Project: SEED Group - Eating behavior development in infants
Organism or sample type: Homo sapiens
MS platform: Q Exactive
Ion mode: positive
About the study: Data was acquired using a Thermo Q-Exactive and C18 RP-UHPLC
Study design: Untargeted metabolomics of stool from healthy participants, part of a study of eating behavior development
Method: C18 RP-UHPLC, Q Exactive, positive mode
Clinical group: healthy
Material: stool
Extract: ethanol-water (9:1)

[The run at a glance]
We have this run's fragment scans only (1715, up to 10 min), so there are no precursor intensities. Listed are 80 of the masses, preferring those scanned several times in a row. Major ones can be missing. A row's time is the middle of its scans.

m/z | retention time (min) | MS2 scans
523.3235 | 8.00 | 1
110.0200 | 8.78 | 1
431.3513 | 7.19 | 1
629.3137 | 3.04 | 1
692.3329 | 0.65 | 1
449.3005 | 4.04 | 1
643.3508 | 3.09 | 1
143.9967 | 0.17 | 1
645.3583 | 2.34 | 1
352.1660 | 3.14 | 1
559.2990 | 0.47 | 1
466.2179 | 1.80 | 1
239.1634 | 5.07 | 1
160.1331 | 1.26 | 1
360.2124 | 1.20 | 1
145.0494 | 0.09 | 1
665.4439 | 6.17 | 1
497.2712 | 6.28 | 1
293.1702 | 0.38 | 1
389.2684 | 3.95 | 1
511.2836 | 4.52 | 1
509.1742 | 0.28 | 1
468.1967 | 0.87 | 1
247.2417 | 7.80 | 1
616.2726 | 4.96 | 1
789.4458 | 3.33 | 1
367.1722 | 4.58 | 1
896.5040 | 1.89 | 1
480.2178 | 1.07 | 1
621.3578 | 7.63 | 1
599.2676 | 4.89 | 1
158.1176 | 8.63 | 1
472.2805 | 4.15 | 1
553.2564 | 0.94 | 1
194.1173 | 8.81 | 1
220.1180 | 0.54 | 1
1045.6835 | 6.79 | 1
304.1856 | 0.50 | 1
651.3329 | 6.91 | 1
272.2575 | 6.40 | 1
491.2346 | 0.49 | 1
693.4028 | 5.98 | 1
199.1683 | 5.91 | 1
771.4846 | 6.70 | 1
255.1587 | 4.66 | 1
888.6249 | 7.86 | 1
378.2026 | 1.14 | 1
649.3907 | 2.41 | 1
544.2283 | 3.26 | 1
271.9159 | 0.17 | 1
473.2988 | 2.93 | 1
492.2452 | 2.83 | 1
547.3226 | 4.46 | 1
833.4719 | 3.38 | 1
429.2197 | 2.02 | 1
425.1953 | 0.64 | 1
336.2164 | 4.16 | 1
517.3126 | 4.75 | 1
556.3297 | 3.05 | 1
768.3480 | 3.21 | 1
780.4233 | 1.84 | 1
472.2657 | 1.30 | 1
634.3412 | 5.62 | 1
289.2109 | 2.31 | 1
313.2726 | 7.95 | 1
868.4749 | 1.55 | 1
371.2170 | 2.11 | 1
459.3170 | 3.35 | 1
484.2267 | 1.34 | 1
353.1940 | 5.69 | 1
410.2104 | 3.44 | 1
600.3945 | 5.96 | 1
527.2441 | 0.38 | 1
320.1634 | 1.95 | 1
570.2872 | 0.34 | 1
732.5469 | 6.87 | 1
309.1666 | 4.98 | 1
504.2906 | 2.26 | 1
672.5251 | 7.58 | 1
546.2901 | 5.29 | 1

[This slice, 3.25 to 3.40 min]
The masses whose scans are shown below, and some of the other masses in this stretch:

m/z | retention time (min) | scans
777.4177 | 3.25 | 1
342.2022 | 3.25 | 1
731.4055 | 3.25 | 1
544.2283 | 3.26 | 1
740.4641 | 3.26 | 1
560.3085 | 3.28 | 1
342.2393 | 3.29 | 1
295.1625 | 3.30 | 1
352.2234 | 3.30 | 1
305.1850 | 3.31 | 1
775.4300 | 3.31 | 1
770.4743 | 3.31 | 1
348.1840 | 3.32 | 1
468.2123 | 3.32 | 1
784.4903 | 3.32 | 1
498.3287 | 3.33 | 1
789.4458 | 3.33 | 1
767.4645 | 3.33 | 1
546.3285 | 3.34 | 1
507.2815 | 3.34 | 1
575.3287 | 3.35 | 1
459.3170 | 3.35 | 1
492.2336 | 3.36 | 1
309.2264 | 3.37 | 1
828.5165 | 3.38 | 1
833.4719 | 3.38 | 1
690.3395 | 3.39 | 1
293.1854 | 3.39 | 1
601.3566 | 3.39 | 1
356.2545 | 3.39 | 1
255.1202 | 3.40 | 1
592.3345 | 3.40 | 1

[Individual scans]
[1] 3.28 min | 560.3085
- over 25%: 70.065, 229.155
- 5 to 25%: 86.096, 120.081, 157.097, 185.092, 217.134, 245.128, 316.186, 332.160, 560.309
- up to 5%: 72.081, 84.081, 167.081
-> C28H42N5O7+; most likely C28H41N5O7 as [M+H]+. No structure assigned.
Peaks: 70.065 C4H8N+ | 72.081 C4H10N+ | 84.081 C5H10N+ | 86.096 C5H12N+ | 120.081 C8H10N+ | 157.097 C7H13N2O2+ | 167.081 C8H11N2O2+ | 185.092 C8H13N2O3+ | 217.134 C13H17N2O+ | 229.155 C11H21N2O3+ | 245.128 C14H17N2O2+ | 316.186 C14H26N3O5+ | 332.160 C17H22N3O4+ | 560.309 C28H42N5O7+ precursor

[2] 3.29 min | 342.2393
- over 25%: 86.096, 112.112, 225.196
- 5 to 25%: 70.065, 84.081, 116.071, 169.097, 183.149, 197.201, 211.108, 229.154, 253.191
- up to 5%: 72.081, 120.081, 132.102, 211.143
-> C17H32N3O4+; most likely C17H31N3O4 as [M+H]+. No structure assigned.
Peaks: 70.065 C4H8N+ | 72.081 C4H10N+ | 84.081 C5H10N+ | 86.096 C5H12N+ | 112.112 C7H14N+ | 116.071 C5H10NO2+ | 120.081 C8H10N+ | 132.102 C6H14NO2+ | 169.097 C8H13N2O2+ | 183.149 C10H19N2O+ | 197.201 C12H25N2+ | 211.108 C10H15N2O3+ | 211.143 C11H19N2O2+ | 225.196 C13H25N2O+ | 229.154 C11H21N2O3+ | 253.191 C14H25N2O2+ (loss of C3H7NO2)

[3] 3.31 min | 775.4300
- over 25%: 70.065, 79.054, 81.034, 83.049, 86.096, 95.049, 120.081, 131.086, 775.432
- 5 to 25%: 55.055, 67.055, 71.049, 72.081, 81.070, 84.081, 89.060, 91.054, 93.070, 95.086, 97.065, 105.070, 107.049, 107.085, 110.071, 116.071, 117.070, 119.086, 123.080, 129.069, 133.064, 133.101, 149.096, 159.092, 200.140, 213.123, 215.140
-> Fragments with one fitting formula: 159.092 C10H11N2+, 149.096 C10H13O+, 133.101 C10H13+, 131.086 C10H11+, 129.069 C10H9+, 123.080 C8H11O+, 120.081 C8H10N+, 119.086 C9H11+, 117.070 C9H9+, 116.071 C5H10NO2+, 110.071 C5H8N3+, 107.085 C8H11+, 107.049 C7H7O+, 105.070 C8H9+, 97.065 C6H9O+, 95.086 C7H11+, 95.049 C6H7O+, 93.070 C7H9+, 91.054 C7H7+, 89.060 C4H9O2+, 86.096 C5H12N+, 84.081 C5H10N+, 83.049 C5H7O+, 81.070 C6H9+, 81.034 C5H5O+, 79.054 C6H7+, 72.081 C4H10N+, 71.049 C4H7O+, 70.065 C4H8N+, 67.055 C5H7+, 55.055 C4H7+. No confident formula. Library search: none.

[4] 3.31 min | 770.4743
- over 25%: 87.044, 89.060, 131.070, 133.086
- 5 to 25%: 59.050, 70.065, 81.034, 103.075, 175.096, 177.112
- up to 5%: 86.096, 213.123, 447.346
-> Best ion formula, uncertain: C33H72NO18+.
Peaks: 59.050 C3H7O+ | 81.034 C5H5O+ | 87.044 C4H7O2+ | 89.060 C4H9O2+ | 103.075 C5H11O2+ | 131.070 C6H11O3+ | 133.086 C6H13O3+ | 175.096 C8H15O4+ | 177.112 C8H17O4+

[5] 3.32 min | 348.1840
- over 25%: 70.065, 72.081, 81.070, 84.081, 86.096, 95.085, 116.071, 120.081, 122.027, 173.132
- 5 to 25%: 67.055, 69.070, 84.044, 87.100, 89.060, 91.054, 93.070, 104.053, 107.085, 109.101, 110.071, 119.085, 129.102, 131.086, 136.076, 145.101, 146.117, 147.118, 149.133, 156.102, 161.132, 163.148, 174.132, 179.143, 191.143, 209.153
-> Best ion formula, uncertain: C16H30NO5S+.
Peaks: 67.055 C5H7+ | 69.070 C5H9+ | 70.065 C4H8N+ | 72.081 C4H10N+ | 81.070 C6H9+ | 84.044 C4H6NO+ | 84.081 C5H10N+ | 86.096 C5H12N+ | 89.060 C4H9O2+ | 91.054 C7H7+ | 93.070 C7H9+ | 95.085 C7H11+ | 104.053 C4H10NS+ | 107.085 C8H11+ | 109.101 C8H13+ | 116.071 C5H10NO2+ | 119.085 C9H11+ | 120.081 C8H10N+ | 122.027 C3H8NO2S+ | 131.086 C10H11+ | 136.076 C8H10NO+ | 145.101 C11H13+ | 146.117 C7H16NO2+ | 147.118 C11H15+ | 149.133 C11H17+ | 156.102 C8H14NO2+ | 161.132 C12H17+ | 163.148 C12H19+ | 173.132 C13H17+ | 179.143 C12H19O+ | 191.143 C13H19O+ | 209.153 C13H21O2+

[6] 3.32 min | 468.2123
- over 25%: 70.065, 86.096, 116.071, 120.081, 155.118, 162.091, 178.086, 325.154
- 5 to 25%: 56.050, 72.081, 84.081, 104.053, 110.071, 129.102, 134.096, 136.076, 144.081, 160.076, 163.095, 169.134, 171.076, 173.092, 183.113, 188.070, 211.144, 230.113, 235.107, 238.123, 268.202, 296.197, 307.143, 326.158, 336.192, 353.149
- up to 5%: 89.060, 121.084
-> C25H30N3O6+; most likely C25H29N3O6 as [M+H]+. No structure assigned.
Peaks: 56.050 C3H6N+ | 70.065 C4H8N+ | 72.081 C4H10N+ | 84.081 C5H10N+ | 86.096 C5H12N+ | 110.071 C5H8N3+ | 116.071 C5H10NO2+ | 120.081 C8H10N+ | 129.102 C6H13N2O+ | 134.096 C9H12N+ | 136.076 C8H10NO+ | 144.081 C10H10N+ | 155.118 C8H15N2O+ | 160.076 C10H10NO+ | 162.091 C10H12NO+ | 169.134 C9H17N2O+ | 171.076 C7H11N2O3+ | 173.092 C7H13N2O3+ | 178.086 C10H12NO2+ | 183.113 C9H15N2O2+ | 188.070 C11H10NO2+ | 211.144 C11H19N2O2+ | 230.113 C9H16N3O4+ | 235.107 C12H15N2O3+ | 238.123 C16H16NO+ | 307.143 C19H19N2O2+ | 325.154 C19H21N2O3+ | 336.192 C17H26N3O4+ | 353.149 C20H21N2O4+

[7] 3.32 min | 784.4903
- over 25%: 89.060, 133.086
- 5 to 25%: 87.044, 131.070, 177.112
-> [M+NH4]+ of C34H70O18, probably HO-PEG17-OH, OCCOCCOCCOCCOCCOCCOCCOCCOCCOCCOCCOCCOCCOCCOCCOCCOCCO.
Ranked candidates for C34H70O18 [M+NH4]+: HO-PEG17-OH, OCCOCCOCCOCCOCCOCCOCCOCCOCCOCCOCCOCCOCCOCCOCCOCCOCCO, p=0.87 | other, p=0.13
Peaks: 87.044 C4H7O2+ | 89.060 C4H9O2+ (piece *CCOCCO) | 131.070 C6H11O3+ | 133.086 C6H13O3+ (piece *CCOCCOCCO) | 177.112 C8H17O4+ (piece *CCOCCOCCOCCO)

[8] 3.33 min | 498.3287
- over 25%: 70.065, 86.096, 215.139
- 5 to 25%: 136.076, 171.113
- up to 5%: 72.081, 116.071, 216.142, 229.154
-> Best ion formula, uncertain: C24H44N5O6+.
Peaks: 70.065 C4H8N+ | 72.081 C4H10N+ | 86.096 C5H12N+ | 116.071 C5H10NO2+ | 136.076 C8H10NO+ | 171.113 C8H15N2O2+ | 215.139 C10H19N2O3+ | 229.154 C11H21N2O3+

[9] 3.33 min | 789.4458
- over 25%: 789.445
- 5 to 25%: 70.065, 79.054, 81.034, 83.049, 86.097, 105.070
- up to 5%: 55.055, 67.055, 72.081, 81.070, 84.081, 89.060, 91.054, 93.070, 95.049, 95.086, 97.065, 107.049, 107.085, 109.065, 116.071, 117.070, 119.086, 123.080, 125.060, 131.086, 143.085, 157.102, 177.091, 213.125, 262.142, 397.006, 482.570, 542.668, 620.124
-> Comes out with scan 7, and together they fit one molecule, C34H70O18, as [M+NH4]+ there and [M+Na]+ here. Going by this scan only: Fragments with one fitting formula: 157.102 C12H13+, 143.085 C11H11+, 131.086 C10H11+, 125.060 C7H9O2+, 119.086 C9H11+, 117.070 C9H9+, 116.071 C5H10NO2+, 109.065 C7H9O+, 107.085 C8H11+, 107.049 C7H7O+, 105.070 C8H9+, 97.065 C6H9O+, 95.086 C7H11+, 95.049 C6H7O+, 93.070 C7H9+, 91.054 C7H7+, 89.060 C4H9O2+, 86.097 C5H12N+, 84.081 C5H10N+, 83.049 C5H7O+, 81.070 C6H9+, 81.034 C5H5O+, 79.054 C6H7+, 72.081 C4H10N+, 70.065 C4H8N+, 67.055 C5H7+, 55.055 C4H7+. No confident formula. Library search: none.

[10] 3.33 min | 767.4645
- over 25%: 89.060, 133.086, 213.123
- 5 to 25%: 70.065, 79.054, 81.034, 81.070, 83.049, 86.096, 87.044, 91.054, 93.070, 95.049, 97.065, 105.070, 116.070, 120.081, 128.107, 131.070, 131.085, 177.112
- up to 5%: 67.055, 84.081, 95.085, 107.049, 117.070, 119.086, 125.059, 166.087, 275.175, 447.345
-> Fragments with one fitting formula: 133.086 C6H13O3+, 131.085 C10H11+, 131.070 C6H11O3+, 120.081 C8H10N+, 116.070 C5H10NO2+, 105.070 C8H9+, 97.065 C6H9O+, 95.049 C6H7O+, 93.070 C7H9+, 91.054 C7H7+, 89.060 C4H9O2+, 87.044 C4H7O2+, 86.096 C5H12N+, 83.049 C5H7O+, 81.070 C6H9+, 81.034 C5H5O+, 79.054 C6H7+, 70.065 C4H8N+. No confident formula. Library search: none.

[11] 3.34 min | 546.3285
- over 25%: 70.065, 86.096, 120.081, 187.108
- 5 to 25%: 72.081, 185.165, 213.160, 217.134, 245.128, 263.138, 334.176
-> C28H44N5O6+; most likely C28H43N5O6 as [M+H]+. No structure assigned. Likely class: Polypeptides. A better scan would help confirm this.
Peaks: 70.065 C4H8N+ | 72.081 C4H10N+ | 86.096 C5H12N+ | 120.081 C8H10N+ | 185.165 C10H21N2O+ | 187.108 C8H15N2O3+ | 213.160 C11H21N2O2+ | 217.134 C13H17N2O+ | 245.128 C14H17N2O2+ | 263.138 C14H19N2O3+ | 334.176 C17H24N3O4+

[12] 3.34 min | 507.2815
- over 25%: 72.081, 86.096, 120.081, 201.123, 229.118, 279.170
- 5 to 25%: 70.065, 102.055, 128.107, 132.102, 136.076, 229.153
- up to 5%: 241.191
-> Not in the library, but it fragments like Glu-Val-Phe (CC(C)C(NC(=O)C(N)CCC(=O)O)C(=O)NC(Cc1ccccc1)C(=O)O) offset by +113.0841 = +C6H11NO. That gives C25H38N4O7 ([M+H]+). The link is tentative.
Peaks: 70.065 C4H8N+ | 72.081 C4H10N+ | 86.096 C5H12N+ | 102.055 C4H8NO2+ | 120.081 C8H10N+ | 136.076 C8H10NO+ | 201.123 C9H17N2O3+ | 229.118 C10H17N2O4+ | 279.170 C15H23N2O3+

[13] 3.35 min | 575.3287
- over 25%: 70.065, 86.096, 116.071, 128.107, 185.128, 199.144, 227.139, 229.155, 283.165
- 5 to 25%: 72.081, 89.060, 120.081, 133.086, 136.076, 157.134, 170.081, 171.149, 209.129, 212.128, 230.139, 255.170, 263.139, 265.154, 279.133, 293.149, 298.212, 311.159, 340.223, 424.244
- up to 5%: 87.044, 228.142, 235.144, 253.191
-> Best ion formula, uncertain: C27H43N8O6+. The call may need more than this one scan.
Peaks: 70.065 C4H8N+ | 72.081 C4H10N+ | 86.096 C5H12N+ | 87.044 C4H7O2+ | 116.071 C5H10NO2+ | 120.081 C8H10N+ | 128.107 C7H14NO+ | 136.076 C8H10NO+ | 157.134 C8H17N2O+ | 170.081 C8H12NO3+ | 171.149 C9H19N2O+ | 185.128 C9H17N2O2+ | 199.144 C10H19N2O2+ | 209.129 C11H17N2O2+ | 212.128 C11H18NO3+ | 227.139 C11H19N2O3+ | 229.155 C11H21N2O3+ | 230.139 C11H20NO4+ | 235.144 C13H19N2O2+ | 253.191 C14H25N2O2+ | 255.170 C13H23N2O3+ | 263.139 C14H19N2O3+ | 265.154 C14H21N2O3+ | 279.133 C14H19N2O4+ | 283.165 C14H23N2O4+ | 293.149 C15H21N2O4+ | 298.212 C15H28N3O3+ | 311.159 C15H23N2O5+

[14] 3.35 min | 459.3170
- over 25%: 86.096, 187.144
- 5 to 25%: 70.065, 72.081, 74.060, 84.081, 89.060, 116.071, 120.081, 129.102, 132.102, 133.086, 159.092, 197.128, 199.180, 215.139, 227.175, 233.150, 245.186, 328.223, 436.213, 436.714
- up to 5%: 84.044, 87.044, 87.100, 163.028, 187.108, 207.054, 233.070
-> C22H43N4O6+; most likely C22H42N4O6 as [M+H]+. No structure assigned.
Peaks: 70.065 C4H8N+ | 72.081 C4H10N+ | 74.060 C3H8NO+ | 84.044 C4H6NO+ | 84.081 C5H10N+ | 86.096 C5H12N+ | 87.044 C4H7O2+ | 116.071 C5H10NO2+ | 120.081 C8H10N+ | 129.102 C6H13N2O+ | 132.102 C6H14NO2+ | 159.092 C10H11N2+ | 187.108 C8H15N2O3+ | 187.144 C9H19N2O2+ | 197.128 C10H17N2O2+ | 199.180 C11H23N2O+ | 215.139 C10H19N2O3+ | 227.175 C12H23N2O2+ | 233.150 C10H21N2O4+ | 245.186 C12H25N2O3+ | 328.223 C16H30N3O4+

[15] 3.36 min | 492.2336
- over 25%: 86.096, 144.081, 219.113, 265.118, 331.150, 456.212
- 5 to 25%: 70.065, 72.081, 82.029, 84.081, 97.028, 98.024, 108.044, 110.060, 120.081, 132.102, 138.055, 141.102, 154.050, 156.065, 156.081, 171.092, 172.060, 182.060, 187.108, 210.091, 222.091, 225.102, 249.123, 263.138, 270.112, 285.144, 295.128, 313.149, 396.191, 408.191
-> C24H34N3O8+; most likely C24H33N3O8 as [M+H]+. No structure assigned. Likely class: Carboxylic acids and derivatives.
Peaks: 70.065 C4H8N+ | 72.081 C4H10N+ | 82.029 C4H4NO+ | 84.081 C5H10N+ | 86.096 C5H12N+ | 97.028 C5H5O2+ | 98.024 C4H4NO2+ | 108.044 C6H6NO+ | 110.060 C6H8NO+ | 120.081 C8H10N+ | 132.102 C6H14NO2+ | 138.055 C7H8NO2+ | 141.102 C7H13N2O+ | 144.081 C10H10N+ | 154.050 C7H8NO3+ | 156.065 C7H10NO3+ | 156.081 C11H10N+ | 171.092 C11H11N2+ | 172.060 C7H10NO4+ | 182.060 C12H8NO+ | 187.108 C8H15N2O3+ | 210.091 C14H12NO+ | 219.113 C12H15N2O2+ | 222.091 C15H12NO+ | 225.102 C14H13N2O+ | 249.123 C13H17N2O3+ | 263.138 C14H19N2O3+ | 265.118 C13H17N2O4+ | 270.112 C16H16NO3+ | 285.144 C13H21N2O5+ | 295.128 C14H19N2O5+ | 331.150 C14H23N2O7+ | 396.191 C22H26N3O4+ | 408.191 C23H26N3O4+ | 456.212 C24H30N3O6+ (loss of 2 H2O)

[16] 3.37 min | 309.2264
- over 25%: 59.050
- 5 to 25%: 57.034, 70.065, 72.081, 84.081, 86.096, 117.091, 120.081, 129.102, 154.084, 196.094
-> Fragments with one fitting formula: 117.091 C6H13O2+, 86.096 C5H12N+, 84.081 C5H10N+, 72.081 C4H10N+, 70.065 C4H8N+, 59.050 C3H7O+, 57.034 C3H5O+. No confident formula. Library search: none.

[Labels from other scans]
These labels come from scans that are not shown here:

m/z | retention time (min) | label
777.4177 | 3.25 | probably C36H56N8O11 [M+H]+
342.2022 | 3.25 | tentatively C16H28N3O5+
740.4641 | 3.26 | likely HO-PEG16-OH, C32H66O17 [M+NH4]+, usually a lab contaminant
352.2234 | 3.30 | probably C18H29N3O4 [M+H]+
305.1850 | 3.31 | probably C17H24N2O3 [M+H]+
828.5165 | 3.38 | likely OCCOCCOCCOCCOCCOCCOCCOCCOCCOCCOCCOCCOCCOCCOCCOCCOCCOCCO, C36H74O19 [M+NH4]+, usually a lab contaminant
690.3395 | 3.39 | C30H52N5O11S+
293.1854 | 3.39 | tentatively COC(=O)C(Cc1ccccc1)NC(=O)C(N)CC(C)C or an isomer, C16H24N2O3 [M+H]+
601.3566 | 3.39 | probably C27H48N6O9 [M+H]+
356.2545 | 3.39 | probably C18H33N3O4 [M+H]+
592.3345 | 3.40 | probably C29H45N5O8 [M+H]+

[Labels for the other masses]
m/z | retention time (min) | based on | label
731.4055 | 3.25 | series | probably a PEG-type polymer or detergent, one of a series 44.026 Da apart in neutral mass
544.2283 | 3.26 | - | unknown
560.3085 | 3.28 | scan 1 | probably C28H41N5O7 [M+H]+
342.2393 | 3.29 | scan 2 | probably C17H31N3O4 [M+H]+
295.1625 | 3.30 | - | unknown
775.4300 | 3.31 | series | probably a PEG-type polymer or detergent, one of a series 44.026 Da apart in neutral mass
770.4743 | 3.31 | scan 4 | tentatively C33H72NO18+
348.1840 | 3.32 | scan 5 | tentatively C16H30NO5S+
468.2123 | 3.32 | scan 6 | probably C25H29N3O6 [M+H]+
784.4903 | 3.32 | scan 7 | likely HO-PEG17-OH, C34H70O18 [M+NH4]+, usually a lab contaminant
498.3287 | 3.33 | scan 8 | tentatively C24H44N5O6+
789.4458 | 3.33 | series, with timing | probably [M+Na]+ of the molecule that gives 784.4903 (likely HO-PEG17-OH), usually a lab contaminant
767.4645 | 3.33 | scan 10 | unknown
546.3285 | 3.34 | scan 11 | probably C28H43N5O6 [M+H]+
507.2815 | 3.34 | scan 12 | probably C25H38N4O7 [M+H]+
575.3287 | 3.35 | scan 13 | tentatively C27H43N8O6+
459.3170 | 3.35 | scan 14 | probably C22H42N4O6 [M+H]+
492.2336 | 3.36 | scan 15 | probably C24H33N3O8 [M+H]+
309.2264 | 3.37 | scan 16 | unknown
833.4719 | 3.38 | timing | probably [M+Na]+ of the molecule that gives 828.5165 (C36H74O19), usually a lab contaminant
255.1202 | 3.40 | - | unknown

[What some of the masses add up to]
- At 3.32 min, 2 masses probably come from one molecule, likely HO-PEG17-OH (C34H70O18), usually a lab contaminant: 784.4903 [M+NH4]+ and 789.4458 [M+Na]+.
- At 3.38 min, 2 masses probably come from one molecule, likely OCCOCCOCCOCCOCCOCCOCCOCCOCCOCCOCCOCCOCCOCCOCCOCCOCCOCCO (C36H74O19), usually a lab contaminant: 828.5165 [M+NH4]+ and 833.4719 [M+Na]+.